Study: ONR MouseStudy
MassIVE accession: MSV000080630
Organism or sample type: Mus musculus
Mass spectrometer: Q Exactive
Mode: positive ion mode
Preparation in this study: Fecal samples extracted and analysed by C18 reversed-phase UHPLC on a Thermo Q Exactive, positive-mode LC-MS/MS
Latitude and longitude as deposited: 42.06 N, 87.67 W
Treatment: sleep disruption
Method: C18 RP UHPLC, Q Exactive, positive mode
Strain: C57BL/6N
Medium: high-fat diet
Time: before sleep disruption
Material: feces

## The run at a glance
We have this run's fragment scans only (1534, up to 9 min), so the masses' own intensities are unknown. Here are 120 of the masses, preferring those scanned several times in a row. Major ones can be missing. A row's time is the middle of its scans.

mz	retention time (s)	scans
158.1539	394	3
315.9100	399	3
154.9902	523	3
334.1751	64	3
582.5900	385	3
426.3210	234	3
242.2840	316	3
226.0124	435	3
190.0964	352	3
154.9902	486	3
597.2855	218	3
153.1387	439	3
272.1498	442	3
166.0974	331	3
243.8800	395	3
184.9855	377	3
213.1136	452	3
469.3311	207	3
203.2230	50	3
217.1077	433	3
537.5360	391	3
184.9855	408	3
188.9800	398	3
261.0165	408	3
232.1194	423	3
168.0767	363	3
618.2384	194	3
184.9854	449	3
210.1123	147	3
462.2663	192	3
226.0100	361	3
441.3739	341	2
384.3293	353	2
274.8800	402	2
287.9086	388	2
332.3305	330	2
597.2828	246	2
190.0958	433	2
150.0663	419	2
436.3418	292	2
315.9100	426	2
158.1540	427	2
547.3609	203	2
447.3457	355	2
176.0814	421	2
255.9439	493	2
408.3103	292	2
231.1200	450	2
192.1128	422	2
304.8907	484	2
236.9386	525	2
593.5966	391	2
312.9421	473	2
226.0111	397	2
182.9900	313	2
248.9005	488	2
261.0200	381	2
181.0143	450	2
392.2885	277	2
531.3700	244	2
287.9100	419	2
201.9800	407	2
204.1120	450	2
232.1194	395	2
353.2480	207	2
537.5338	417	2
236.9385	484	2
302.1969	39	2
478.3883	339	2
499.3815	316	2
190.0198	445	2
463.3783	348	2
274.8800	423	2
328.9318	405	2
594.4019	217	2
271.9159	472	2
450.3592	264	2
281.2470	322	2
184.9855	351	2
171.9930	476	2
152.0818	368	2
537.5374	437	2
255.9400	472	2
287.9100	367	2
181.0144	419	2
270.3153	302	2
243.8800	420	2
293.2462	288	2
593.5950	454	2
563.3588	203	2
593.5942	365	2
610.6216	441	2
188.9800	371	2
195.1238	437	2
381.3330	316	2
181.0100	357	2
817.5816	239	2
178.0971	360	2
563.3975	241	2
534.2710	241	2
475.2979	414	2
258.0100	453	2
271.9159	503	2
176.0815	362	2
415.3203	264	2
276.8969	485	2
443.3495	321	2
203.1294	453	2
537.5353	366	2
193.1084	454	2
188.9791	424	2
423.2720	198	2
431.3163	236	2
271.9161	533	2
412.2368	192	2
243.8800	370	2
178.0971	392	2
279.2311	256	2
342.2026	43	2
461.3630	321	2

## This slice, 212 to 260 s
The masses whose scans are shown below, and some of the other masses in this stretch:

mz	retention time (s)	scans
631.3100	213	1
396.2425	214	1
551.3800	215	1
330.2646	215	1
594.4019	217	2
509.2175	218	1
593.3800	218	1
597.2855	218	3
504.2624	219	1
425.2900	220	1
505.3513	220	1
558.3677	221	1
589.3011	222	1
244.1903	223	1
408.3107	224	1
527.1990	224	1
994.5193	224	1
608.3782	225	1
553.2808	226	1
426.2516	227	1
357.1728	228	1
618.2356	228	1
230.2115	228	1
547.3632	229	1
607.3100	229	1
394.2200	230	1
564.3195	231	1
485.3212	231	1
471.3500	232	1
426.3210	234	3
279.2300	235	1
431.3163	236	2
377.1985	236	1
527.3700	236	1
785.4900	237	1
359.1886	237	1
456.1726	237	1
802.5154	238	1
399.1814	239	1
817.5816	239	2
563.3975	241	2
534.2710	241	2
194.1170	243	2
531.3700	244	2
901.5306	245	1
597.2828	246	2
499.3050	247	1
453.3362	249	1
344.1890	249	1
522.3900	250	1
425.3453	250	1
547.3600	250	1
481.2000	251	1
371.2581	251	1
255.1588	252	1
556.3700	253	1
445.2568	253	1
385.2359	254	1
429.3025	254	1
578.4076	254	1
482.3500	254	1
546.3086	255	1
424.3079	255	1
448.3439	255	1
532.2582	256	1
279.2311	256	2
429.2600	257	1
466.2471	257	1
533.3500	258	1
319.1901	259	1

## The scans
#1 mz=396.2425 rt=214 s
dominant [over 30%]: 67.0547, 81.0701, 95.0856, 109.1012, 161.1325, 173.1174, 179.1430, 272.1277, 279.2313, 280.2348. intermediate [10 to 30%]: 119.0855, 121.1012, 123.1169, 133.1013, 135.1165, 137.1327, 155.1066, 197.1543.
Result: Ion C18H38NO6S+, likely [M+NH4]+ of C18H34O6S; structure open.
Fragment ions:
- 67.0547 C5H7+
- 81.0701 C6H9+
- 95.0856 C7H11+
- 109.1012 C8H13+
- 119.0855 C9H11+
- 121.1012 C9H13+
- 123.1169 C9H15+
- 133.1013 C10H13+
- 135.1165 C10H15+
- 137.1327 C10H17+
- 155.1066 C9H15O2+
- 161.1325 C12H17+
- 173.1174 C9H17O3+
- 179.1430 C12H19O+
- 197.1543 C12H21O2+

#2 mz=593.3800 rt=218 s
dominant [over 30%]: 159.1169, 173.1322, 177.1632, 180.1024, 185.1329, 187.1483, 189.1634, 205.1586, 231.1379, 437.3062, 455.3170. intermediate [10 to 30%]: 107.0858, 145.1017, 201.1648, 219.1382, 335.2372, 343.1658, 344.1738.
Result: Candidate ion formulas, none certain: C32H53N2O8+ 0.30. Small ions: 173.1322 C13H17+, 159.1169 C12H15+, 145.1017 C11H13+, 107.0858 C8H11+.

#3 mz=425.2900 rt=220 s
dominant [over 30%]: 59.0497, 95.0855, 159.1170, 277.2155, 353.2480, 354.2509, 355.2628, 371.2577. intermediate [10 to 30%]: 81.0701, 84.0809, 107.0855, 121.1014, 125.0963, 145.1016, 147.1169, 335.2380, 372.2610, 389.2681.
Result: Mass differences fit 2 H2O to 389.2681, 3 H2O to 371.2577. Small ions: 159.1170 C12H15+, 147.1169 C11H15+, 145.1016 C11H13+, 125.0963 C8H13O+, 121.1014 C9H13+, 107.0855 C8H11+, 95.0855 C7H11+, 84.0809 C5H10N+, 81.0701 C6H9+, 59.0497 C3H7O+.

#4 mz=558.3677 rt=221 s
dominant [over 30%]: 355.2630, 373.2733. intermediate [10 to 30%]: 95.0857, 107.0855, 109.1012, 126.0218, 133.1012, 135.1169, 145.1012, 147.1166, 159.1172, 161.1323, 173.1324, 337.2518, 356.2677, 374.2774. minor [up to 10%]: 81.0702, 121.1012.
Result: Small ions: 173.1324 C13H17+, 161.1323 C12H17+, 159.1172 C12H15+, 147.1166 C11H15+, 145.1012 C11H13+, 135.1169 C10H15+, 133.1012 C10H13+, 121.1012 C9H13+, 109.1012 C8H13+, 107.0855 C8H11+, 95.0857 C7H11+, 81.0702 C6H9+.

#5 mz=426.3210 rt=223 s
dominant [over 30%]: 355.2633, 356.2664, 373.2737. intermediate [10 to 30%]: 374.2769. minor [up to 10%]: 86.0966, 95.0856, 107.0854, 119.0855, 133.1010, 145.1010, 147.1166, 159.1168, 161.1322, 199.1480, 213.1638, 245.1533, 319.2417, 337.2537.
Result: The ion is C24H44NO5+. Likely class: Steroids and steroid derivatives.
Fragment ions:
- 95.0856 C7H11+
- 107.0854 C8H11+
- 119.0855 C9H11+
- 133.1010 C10H13+
- 145.1010 C11H13+
- 147.1166 C11H15+
- 159.1168 C12H15+
- 161.1322 C12H17+
- 199.1480 C15H19+
- 213.1638 C16H21+
- 337.2537 C24H33O+
- 355.2633 C24H35O2+
- 373.2737 C24H37O3+ (loss of 2 H2O + NH3)

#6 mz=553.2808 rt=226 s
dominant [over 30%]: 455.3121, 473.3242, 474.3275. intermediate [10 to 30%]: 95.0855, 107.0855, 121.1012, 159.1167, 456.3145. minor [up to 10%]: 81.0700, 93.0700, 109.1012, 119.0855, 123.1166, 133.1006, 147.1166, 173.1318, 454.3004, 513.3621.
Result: Ion C27H46NaO8S+, likely [M+Na]+ of C27H46O8S; structure open. Likely class: Steroids and steroid derivatives.
Fragment ions:
- 81.0700 C6H9+
- 93.0700 C7H9+
- 95.0855 C7H11+
- 107.0855 C8H11+
- 109.1012 C8H13+
- 119.0855 C9H11+
- 121.1012 C9H13+
- 123.1166 C9H15+
- 133.1006 C10H13+
- 147.1166 C11H15+
- 159.1167 C12H15+
- 173.1318 C13H17+
- 455.3121 C27H44NaO4+ (loss of H2O4S)
- 473.3242 C27H46NaO5+ (loss of SO3)

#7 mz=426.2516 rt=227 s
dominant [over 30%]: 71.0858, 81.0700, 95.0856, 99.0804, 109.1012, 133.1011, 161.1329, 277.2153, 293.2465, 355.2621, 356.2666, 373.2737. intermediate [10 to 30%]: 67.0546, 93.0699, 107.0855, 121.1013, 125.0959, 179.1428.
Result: Small ions: 161.1329 C12H17+, 133.1011 C10H13+, 121.1013 C9H13+, 109.1012 C8H13+, 107.0855 C8H11+, 95.0856 C7H11+, 93.0699 C7H9+, 81.0700 C6H9+, 71.0858 C5H11+, 67.0546 C5H7+.

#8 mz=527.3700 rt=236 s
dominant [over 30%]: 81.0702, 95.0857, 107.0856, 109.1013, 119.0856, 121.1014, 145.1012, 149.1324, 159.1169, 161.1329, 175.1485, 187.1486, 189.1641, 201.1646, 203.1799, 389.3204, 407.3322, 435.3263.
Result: The ion is C33H51O5+. Likely class: Prenol lipids.
Candidates for C33H50O5 [M+H]+, with the chance of each:
- 8% COC(=O)C12CCC(C)(C)CC1C1=CCC3C4(C)CCC(=O)C(C)(C)C4CCC3(C)C1(COC(C)=O)CC2
- 4% COC(=O)C12CCC(C)(C)CC1C1=CCC3C4(C)CC(OC(C)=O)C(=O)C(C)(C)C4CCC3(C)C1(C)CC2
- 3% C=C(C)C1CCC2(C(=O)OC)CCC3(C)C(CCC4C5(C)CCC(=O)C(C)(COC(C)=O)C5CCC43C)C12
- 3% COC(=O)C12CCC(C)(C)CC1C1=CCC3C4(C)CCC(=O)C(C)(COC(C)=O)C4CCC3(C)C1(C)CC2
- 82% other
Fragment ions:
- 81.0702 C6H9+
- 95.0857 C7H11+
- 107.0856 C8H11+
- 109.1013 C8H13+
- 119.0856 C9H11+
- 121.1014 C9H13+
- 145.1012 C11H13+
- 149.1324 C11H17+
- 159.1169 C12H15+
- 161.1329 C12H17+
- 175.1485 C13H19+
- 187.1486 C14H19+
- 189.1641 C14H21+
- 201.1646 C15H21+
- 203.1799 C15H23+
- 389.3204 C29H41+ (loss of C4H10O5)
- 407.3322 C29H43O+ (loss of C4H8O4)
- 435.3263 C30H43O2+ (loss of C3H8O3)

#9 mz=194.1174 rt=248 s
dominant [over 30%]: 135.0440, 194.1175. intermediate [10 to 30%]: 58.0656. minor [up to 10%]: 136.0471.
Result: Ion C11H16NO2+, likely [M]+ of C11H16NO2; structure open.
Candidates for C11H16NO2 [M]+, with the chance of each:
- 56% (4-carboxyphenyl)methyl-trimethylazanium, C[N+](C)(C)Cc1ccc(C(=O)O)cc1
- 6% (3-carboxyphenyl)methyl-trimethylazanium, C[N+](C)(C)Cc1cccc(C(=O)O)c1
- 38% other
Fragment ions:
- 58.0656 C3H8N+ (loss of C8H8O2)
- 135.0440 C8H7O2+ (loss of C3H9N)
- 194.1175 C11H16NO2+ precursor

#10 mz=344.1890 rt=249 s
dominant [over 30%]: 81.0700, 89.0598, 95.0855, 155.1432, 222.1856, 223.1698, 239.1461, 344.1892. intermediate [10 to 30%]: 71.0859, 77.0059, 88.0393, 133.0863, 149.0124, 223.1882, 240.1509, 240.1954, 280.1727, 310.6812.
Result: Ion C17H30NO4S+, likely [M+H]+ of C17H29NO4S; structure open.
Fragment ions:
- 71.0859 C5H11+
- 77.0059 C2H5OS+
- 81.0700 C6H9+
- 88.0393 C3H6NO2+
- 95.0855 C7H11+
- 155.1432 C10H19O+ (loss of C7H11NO3S)
- 222.1856 C14H24NO+ (loss of C3H6O3S)
- 223.1698 C14H23O2+ (loss of C3H7NO2S)
- 239.1461 C14H23OS+ (loss of C3H7NO3)
- 240.1954 C14H26NO2+ (loss of C3H4O2S)
- 280.1727 C16H26NOS+ (loss of CH2O2 + H2O)
- 344.1892 C17H30NO4S+ precursor

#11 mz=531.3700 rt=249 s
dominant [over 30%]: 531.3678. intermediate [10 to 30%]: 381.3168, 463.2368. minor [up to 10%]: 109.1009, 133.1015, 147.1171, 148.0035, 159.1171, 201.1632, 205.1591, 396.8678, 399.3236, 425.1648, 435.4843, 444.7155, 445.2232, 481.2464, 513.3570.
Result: Tentative composition C32H51O6+. A better scan would help confirm this.

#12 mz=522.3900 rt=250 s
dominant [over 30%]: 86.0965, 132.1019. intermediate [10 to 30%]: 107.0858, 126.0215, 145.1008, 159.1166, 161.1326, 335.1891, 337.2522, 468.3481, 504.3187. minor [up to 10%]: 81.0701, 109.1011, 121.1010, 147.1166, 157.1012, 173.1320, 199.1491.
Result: Candidate ion formulas, none certain: C29H52N3O5+ 0.19. Small ions: 173.1320 C13H17+, 161.1326 C12H17+, 159.1166 C12H15+, 157.1012 C12H13+, 147.1166 C11H15+, 145.1008 C11H13+, 121.1010 C9H13+, 109.1011 C8H13+, 107.0858 C8H11+, 86.0965 C5H12N+, 81.0701 C6H9+.

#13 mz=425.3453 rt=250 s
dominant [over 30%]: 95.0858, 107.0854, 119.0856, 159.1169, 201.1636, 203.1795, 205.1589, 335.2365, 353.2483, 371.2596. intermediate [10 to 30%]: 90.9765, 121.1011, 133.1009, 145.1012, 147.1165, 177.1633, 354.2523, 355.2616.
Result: Small ions: 159.1169 C12H15+, 147.1165 C11H15+, 145.1012 C11H13+, 133.1009 C10H13+, 121.1011 C9H13+, 119.0856 C9H11+, 107.0854 C8H11+, 95.0858 C7H11+.

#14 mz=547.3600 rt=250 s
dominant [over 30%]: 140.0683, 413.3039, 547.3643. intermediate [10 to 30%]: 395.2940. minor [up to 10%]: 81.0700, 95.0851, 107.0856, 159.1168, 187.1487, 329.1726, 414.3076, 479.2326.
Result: Tentative composition C32H51O7+. A better scan would help confirm this.
Fragment ions:
- 81.0700 C6H9+
- 95.0851 C7H11+
- 107.0856 C8H11+
- 159.1168 C12H15+
- 187.1487 C14H19+
- 395.2940 C27H39O2+ (loss of C5H12O5)
- 413.3039 C27H41O3+ (loss of C5H10O4)
- 547.3643 C32H51O7+ precursor

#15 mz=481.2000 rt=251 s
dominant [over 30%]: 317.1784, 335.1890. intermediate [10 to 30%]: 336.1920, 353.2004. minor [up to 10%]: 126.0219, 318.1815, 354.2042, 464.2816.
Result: Candidate ion formulas, none certain: C23H33N2O7S+ 0.11.

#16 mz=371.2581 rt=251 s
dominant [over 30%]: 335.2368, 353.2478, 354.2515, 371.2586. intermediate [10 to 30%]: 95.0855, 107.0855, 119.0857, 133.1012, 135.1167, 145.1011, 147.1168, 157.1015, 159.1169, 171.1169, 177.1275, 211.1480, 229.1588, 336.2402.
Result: Ion C24H35O3+, likely [M+H-2H2O]+ of C24H38O5; structure open.
Candidates for C24H38O5 [M+H-2H2O]+, with the chance of each:
- 12% CC(CCC(=O)O)C1CCC2C3C(=CC(O)C12C)C1(C)CCC(O)CC1CC3O
- 10% CC(CCC(=O)O)C1CCC2C3C(=O)C(O)C4CC(O)CCC4(C)C3CCC12C
- 3% CC(CCC(=O)O)C1CCC2C3C(O)C=C4CC(O)CCC4(C)C3C(O)CC12C
- 75% other
Fragment ions:
- 95.0855 C7H11+
- 107.0855 C8H11+
- 119.0857 C9H11+
- 133.1012 C10H13+
- 135.1167 C10H15+
- 145.1011 C11H13+
- 147.1168 C11H15+
- 157.1015 C12H13+
- 159.1169 C12H15+
- 171.1169 C13H15+
- 177.1275 C12H17O+ (loss of C12H18O2)
- 211.1480 C16H19+ (loss of C8H16O3)
- 229.1588 C16H21O+ (loss of C8H14O2)
- 335.2368 C24H31O+ (loss of 2 H2O)
- 353.2478 C24H33O2+ (loss of H2O)
- 371.2586 C24H35O3+ precursor

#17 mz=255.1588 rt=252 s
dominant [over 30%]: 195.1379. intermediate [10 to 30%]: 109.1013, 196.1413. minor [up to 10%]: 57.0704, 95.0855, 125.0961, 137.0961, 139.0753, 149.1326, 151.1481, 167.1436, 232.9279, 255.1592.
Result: Ion C14H23O4+, likely [M+H]+ of C14H22O4; structure open.
Fragment ions:
- 57.0704 C4H9+ (loss of C10H14O4)
- 95.0855 C7H11+ (loss of C7H12O4)
- 109.1013 C8H13+ (loss of C6H10O4)
- 125.0961 C8H13O+ (loss of C6H10O3)
- 137.0961 C9H13O+ (loss of C5H10O3)
- 139.0753 C8H11O2+ (loss of C6H12O2)
- 149.1326 C11H17+ (loss of C3H6O4)
- 151.1481 C11H19+ (loss of C3H4O4)
- 167.1436 C11H19O+ (loss of C3H4O3)
- 195.1379 C12H19O2+ (loss of C2H4O2)
- 255.1592 C14H23O4+ precursor

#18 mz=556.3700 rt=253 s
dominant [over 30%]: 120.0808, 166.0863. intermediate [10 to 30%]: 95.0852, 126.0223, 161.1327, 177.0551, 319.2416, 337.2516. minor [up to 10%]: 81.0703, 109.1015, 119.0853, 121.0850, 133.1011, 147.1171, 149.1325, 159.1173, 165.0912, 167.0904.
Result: Tentative composition C27H50N5O7+. The call may need more than this one scan.
Fragment ions:
- 81.0703 C6H9+
- 95.0852 C7H11+
- 109.1015 C8H13+
- 119.0853 C9H11+
- 120.0808 C8H10N+
- 133.1011 C10H13+
- 147.1171 C11H15+
- 149.1325 C11H17+
- 159.1173 C12H15+
- 161.1327 C12H17+
- 165.0912 C10H13O2+
- 166.0863 C9H12NO2+
- 177.0551 C10H9O3+
- 319.2416 C24H31+
- 337.2516 C24H33O+

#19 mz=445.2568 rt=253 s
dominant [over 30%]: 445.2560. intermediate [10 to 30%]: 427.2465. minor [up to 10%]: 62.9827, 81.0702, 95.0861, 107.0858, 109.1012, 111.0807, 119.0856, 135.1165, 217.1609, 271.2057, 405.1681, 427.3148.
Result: The ion is C24H38NaO6+. This ion alone may not settle the call.
Fragment ions:
- 81.0702 C6H9+
- 95.0861 C7H11+
- 107.0858 C8H11+
- 109.1012 C8H13+
- 111.0807 C7H11O+
- 119.0856 C9H11+
- 135.1165 C10H15+
- 271.2057 C19H27O+ (loss of C5H11NaO5)
- 427.2465 C24H36NaO5+ (loss of H2O)
- 445.2560 C24H38NaO6+ precursor

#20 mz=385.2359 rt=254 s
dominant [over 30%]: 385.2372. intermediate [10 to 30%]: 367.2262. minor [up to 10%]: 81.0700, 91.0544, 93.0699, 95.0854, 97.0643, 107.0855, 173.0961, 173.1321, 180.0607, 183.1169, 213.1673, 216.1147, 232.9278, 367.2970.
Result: Ion C24H33O4+, likely [M+H]+ of C24H32O4; structure open. A better scan would help confirm this.
Candidates for C24H32O4 [M+H]+, with the chance of each:
- 19% CC(=O)C1(CC(=O)O)CCC2C3C=C(C)C4=CC(=O)CCC4(C)C3CCC21C
- 7% CC(=O)C12OC(C)OC1CC1C3C=C(C)C4=CC(=O)CCC4(C)C3CCC12C
- 7% CC(CCC(=O)O)C1CCC2C3C=CC4=CC(=O)CCC4(C)C3CC(=O)C12C
- 6% CC(=O)C1(CCC(=O)O)CCC2C3C=CC4=CC(=O)CCC4(C)C3CCC21C
- 5% CC(=O)C12OC(C)(C)OC1CC1C3C=CC4=CC(=O)CCC4(C)C3CCC12C
- 56% other
Fragment ions:
- 81.0700 C6H9+
- 91.0544 C7H7+
- 93.0699 C7H9+
- 95.0854 C7H11+
- 97.0643 C6H9O+
- 107.0855 C8H11+
- 173.0961 C12H13O+
- 173.1321 C13H17+
- 183.1169 C14H15+
- 216.1147 C14H16O2+•
- 367.2262 C24H31O3+ (loss of H2O)
- 385.2372 C24H33O4+ precursor

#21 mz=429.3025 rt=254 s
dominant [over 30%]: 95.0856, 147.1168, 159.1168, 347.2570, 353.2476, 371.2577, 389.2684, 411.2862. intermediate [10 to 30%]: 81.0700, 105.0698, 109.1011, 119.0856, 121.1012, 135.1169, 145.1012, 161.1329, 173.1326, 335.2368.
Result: The ion is C27H41O4+. A better scan would help confirm this.
Fragment ions:
- 81.0700 C6H9+
- 95.0856 C7H11+
- 105.0698 C8H9+
- 109.1011 C8H13+
- 119.0856 C9H11+
- 121.1012 C9H13+
- 135.1169 C10H15+
- 145.1012 C11H13+
- 147.1168 C11H15+
- 159.1168 C12H15+
- 161.1329 C12H17+
- 173.1326 C13H17+
- 335.2368 C24H31O+
- 347.2570 C22H35O3+ (loss of C5H6O)
- 353.2476 C24H33O2+ (loss of C3H8O2)
- 371.2577 C24H35O3+ (loss of C3H6O)
- 389.2684 C24H37O4+ (loss of C3H4)

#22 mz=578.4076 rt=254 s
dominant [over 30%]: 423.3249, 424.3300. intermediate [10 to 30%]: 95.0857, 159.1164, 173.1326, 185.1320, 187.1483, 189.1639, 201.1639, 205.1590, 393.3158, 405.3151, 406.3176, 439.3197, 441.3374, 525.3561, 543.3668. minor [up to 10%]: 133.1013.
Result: Ion C33H56NO7+, likely [M+NH4]+ of C33H52O7; structure open.
Fragment ions:
- 95.0857 C7H11+
- 133.1013 C10H13+
- 159.1164 C12H15+
- 173.1326 C13H17+
- 185.1320 C14H17+
- 187.1483 C14H19+
- 189.1639 C14H21+
- 201.1639 C15H21+
- 205.1590 C14H21O+
- 406.3176 C21H44NO6+ (loss of C12H12O)
- 441.3374 C29H45O3+ (loss of C4H11NO4)
- 525.3561 C33H49O5+ (loss of 2 H2O + NH3)
- 543.3668 C33H51O6+ (loss of H2O + NH3)

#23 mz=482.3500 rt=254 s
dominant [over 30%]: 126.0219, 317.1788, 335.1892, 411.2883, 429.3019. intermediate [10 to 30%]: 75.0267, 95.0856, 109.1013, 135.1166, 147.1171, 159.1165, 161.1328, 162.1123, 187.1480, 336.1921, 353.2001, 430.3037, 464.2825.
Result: Small ions: 161.1328 C12H17+, 159.1165 C12H15+, 147.1171 C11H15+, 135.1166 C10H15+, 109.1013 C8H13+, 95.0856 C7H11+.

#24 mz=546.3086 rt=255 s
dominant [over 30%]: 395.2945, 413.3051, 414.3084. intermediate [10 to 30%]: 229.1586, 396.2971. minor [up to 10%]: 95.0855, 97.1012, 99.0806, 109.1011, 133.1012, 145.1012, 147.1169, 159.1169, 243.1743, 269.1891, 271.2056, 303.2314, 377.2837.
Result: Tentative composition C27H48NO8S+.

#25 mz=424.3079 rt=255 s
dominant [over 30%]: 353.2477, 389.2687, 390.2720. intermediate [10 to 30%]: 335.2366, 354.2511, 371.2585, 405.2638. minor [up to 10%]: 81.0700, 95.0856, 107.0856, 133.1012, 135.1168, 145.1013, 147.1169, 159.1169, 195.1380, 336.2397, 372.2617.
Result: Likely CC(CCC(=O)O)C1CCC2C3C(=O)C(O)C4CC(O)CCC4(C)C3CCC12C or a close isomer (C24H38O5, [M+NH4]+). Likely class: Steroids and steroid derivatives.
Candidates for C24H38O5 [M+NH4]+, with the chance of each:
- 14% CC(CCC(=O)O)C1CCC2C3C(=O)C(O)C4CC(O)CCC4(C)C3CCC12C
- 86% other
Fragment ions:
- 81.0700 C6H9+
- 95.0856 C7H11+
- 107.0856 C8H11+
- 133.1012 C10H13+
- 135.1168 C10H15+
- 145.1013 C11H13+
- 147.1169 C11H15+
- 159.1169 C12H15+
- 195.1380 C12H19O2+
- 335.2366 C24H31O+
- 353.2477 C24H33O2+
- 371.2585 C24H35O3+ (loss of 2 H2O + NH3)
- 389.2687 C24H37O4+ (loss of H2O + NH3)

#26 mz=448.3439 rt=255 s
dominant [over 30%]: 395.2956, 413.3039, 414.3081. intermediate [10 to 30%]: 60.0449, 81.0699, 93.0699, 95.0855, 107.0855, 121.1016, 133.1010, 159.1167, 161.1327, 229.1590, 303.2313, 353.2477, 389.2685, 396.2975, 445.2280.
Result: [M+NH4]+ of C27H42O4; a weak lead is CC(CCCC(C)C1CCC2C3C(O)CC4=CC(=O)CCC4(C)C3CCC12C)C(=O)O or something close to it. Likely class: Steroids and steroid derivatives.
Candidates for C27H42O4 [M+NH4]+, with the chance of each:
- 27% CC(CCCC(C)C1CCC2C3C(O)CC4=CC(=O)CCC4(C)C3CCC12C)C(=O)O
- 73% other
Fragment ions:
- 81.0699 C6H9+
- 93.0699 C7H9+
- 95.0855 C7H11+
- 107.0855 C8H11+
- 121.1016 C9H13+
- 133.1010 C10H13+
- 159.1167 C12H15+
- 161.1327 C12H17+
- 229.1590 C16H21O+
- 303.2313 C20H31O2+ (loss of C7H15NO2)
- 353.2477 C24H33O2+
- 389.2685 C24H37O4+ (loss of C3H9N)
- 395.2956 C27H39O2+ (loss of 2 H2O + NH3)
- 413.3039 C27H41O3+ (loss of H2O + NH3)

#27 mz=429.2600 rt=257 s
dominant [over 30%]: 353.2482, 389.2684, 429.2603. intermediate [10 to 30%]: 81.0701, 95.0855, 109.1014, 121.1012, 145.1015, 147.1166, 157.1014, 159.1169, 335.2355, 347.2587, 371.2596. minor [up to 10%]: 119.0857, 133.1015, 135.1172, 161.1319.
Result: [M+Na]+ of C24H38O5; a weak lead is CC(CCC(=O)O)C1CCC2C3C(=O)C(O)C4CC(O)CCC4(C)C3CCC12C or something close to it. Likely class: Steroids and steroid derivatives.
Fragment ions:
- 81.0701 C6H9+
- 95.0855 C7H11+
- 109.1014 C8H13+
- 119.0857 C9H11+
- 121.1012 C9H13+
- 133.1015 C10H13+
- 135.1172 C10H15+
- 145.1015 C11H13+
- 147.1166 C11H15+
- 157.1014 C12H13+
- 159.1169 C12H15+
- 161.1319 C12H17+
- 347.2587 C22H35O3+ (loss of C2H3NaO2)
- 353.2482 C24H33O2+
- 371.2596 C24H35O3+
- 429.2603 C24H38NaO5+ precursor

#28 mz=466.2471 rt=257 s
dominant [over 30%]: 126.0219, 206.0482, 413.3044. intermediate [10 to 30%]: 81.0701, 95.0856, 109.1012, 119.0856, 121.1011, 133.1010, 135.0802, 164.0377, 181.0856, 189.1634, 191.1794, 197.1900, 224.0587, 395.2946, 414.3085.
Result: Small ions: 133.1010 C10H13+, 121.1011 C9H13+, 119.0856 C9H11+, 109.1012 C8H13+, 95.0856 C7H11+, 81.0701 C6H9+.

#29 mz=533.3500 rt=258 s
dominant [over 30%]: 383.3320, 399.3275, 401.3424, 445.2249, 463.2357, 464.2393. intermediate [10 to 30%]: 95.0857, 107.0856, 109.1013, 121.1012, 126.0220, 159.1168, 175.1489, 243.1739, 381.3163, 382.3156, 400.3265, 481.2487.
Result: Small ions: 159.1168 C12H15+, 121.1012 C9H13+, 109.1013 C8H13+, 107.0856 C8H11+, 95.0857 C7H11+.

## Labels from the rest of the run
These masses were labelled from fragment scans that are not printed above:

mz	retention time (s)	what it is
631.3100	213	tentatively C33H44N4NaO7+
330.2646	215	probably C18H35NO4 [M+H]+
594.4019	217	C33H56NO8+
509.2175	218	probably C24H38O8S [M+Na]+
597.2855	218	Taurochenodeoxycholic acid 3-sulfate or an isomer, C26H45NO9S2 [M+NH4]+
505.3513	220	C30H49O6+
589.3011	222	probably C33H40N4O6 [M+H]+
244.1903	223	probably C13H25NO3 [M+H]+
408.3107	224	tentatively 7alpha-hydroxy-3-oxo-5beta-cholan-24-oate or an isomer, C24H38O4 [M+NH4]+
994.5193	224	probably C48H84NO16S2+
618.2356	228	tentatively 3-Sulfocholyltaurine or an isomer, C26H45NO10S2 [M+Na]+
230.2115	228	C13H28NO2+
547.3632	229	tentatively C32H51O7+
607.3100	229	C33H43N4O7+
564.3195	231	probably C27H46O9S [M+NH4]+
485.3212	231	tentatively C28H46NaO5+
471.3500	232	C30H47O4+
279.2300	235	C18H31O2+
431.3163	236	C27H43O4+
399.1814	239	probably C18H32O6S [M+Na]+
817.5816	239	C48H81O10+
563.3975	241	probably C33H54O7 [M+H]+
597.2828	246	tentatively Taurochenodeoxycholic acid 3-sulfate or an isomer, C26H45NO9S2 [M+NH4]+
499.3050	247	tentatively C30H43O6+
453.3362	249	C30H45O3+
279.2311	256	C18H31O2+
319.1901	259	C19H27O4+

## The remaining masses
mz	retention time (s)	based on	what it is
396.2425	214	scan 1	probably C18H34O6S [M+NH4]+
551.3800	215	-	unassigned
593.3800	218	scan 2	unassigned
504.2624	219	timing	probably [M+NH4]+ of the molecule that gives 509.2175 (C24H38O8S)
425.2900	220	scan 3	unassigned
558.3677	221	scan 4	unassigned
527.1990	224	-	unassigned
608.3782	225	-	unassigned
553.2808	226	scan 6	probably C27H46O8S [M+Na]+
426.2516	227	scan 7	unassigned
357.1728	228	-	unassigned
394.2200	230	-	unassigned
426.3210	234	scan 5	C24H44NO5+
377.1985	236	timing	probably [M+H]+ of the molecule that gives 399.1814 (C18H32O6S)
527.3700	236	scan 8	C33H51O5+
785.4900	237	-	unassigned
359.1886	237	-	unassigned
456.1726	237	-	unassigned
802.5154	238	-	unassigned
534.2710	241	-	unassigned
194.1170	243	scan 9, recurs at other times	probably C11H16NO2 [M]+ (perhaps background, or a peak's tail)
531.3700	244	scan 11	tentatively C32H51O6+
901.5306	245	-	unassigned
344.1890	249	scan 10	probably C17H29NO4S [M+H]+
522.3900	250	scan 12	unassigned
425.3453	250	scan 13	unassigned
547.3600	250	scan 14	tentatively C32H51O7+
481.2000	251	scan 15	unassigned
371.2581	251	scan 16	probably C24H38O5 [M+H-2H2O]+
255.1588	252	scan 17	probably C14H22O4 [M+H]+
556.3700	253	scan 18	tentatively C27H50N5O7+
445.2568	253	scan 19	probably C24H38NaO6+
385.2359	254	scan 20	probably C24H32O4 [M+H]+
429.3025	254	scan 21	probably C27H41O4+
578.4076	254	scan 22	probably C33H52O7 [M+NH4]+
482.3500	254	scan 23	unassigned
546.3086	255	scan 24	tentatively C27H48NO8S+
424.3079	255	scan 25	likely CC(CCC(=O)O)C1CCC2C3C(=O)C(O)C4CC(O)CCC4(C)C3CCC12C or an isomer, C24H38O5 [M+NH4]+
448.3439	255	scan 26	tentatively CC(CCCC(C)C1CCC2C3C(O)CC4=CC(=O)CCC4(C)C3CCC12C)C(=O)O or an isomer, C27H42O4 [M+NH4]+
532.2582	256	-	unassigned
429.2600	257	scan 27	tentatively CC(CCC(=O)O)C1CCC2C3C(=O)C(O)C4CC(O)CCC4(C)C3CCC12C or an isomer, C24H38O5 [M+Na]+
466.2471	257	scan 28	unassigned
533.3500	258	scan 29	unassigned

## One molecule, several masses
- At 218 s, 2 masses probably come from one molecule, C24H38O8S: 509.2175 [M+Na]+ and 504.2624 [M+NH4]+.
- At 239 s, 2 masses probably come from one molecule, C18H32O6S: 399.1814 [M+Na]+ and 377.1985 [M+H]+.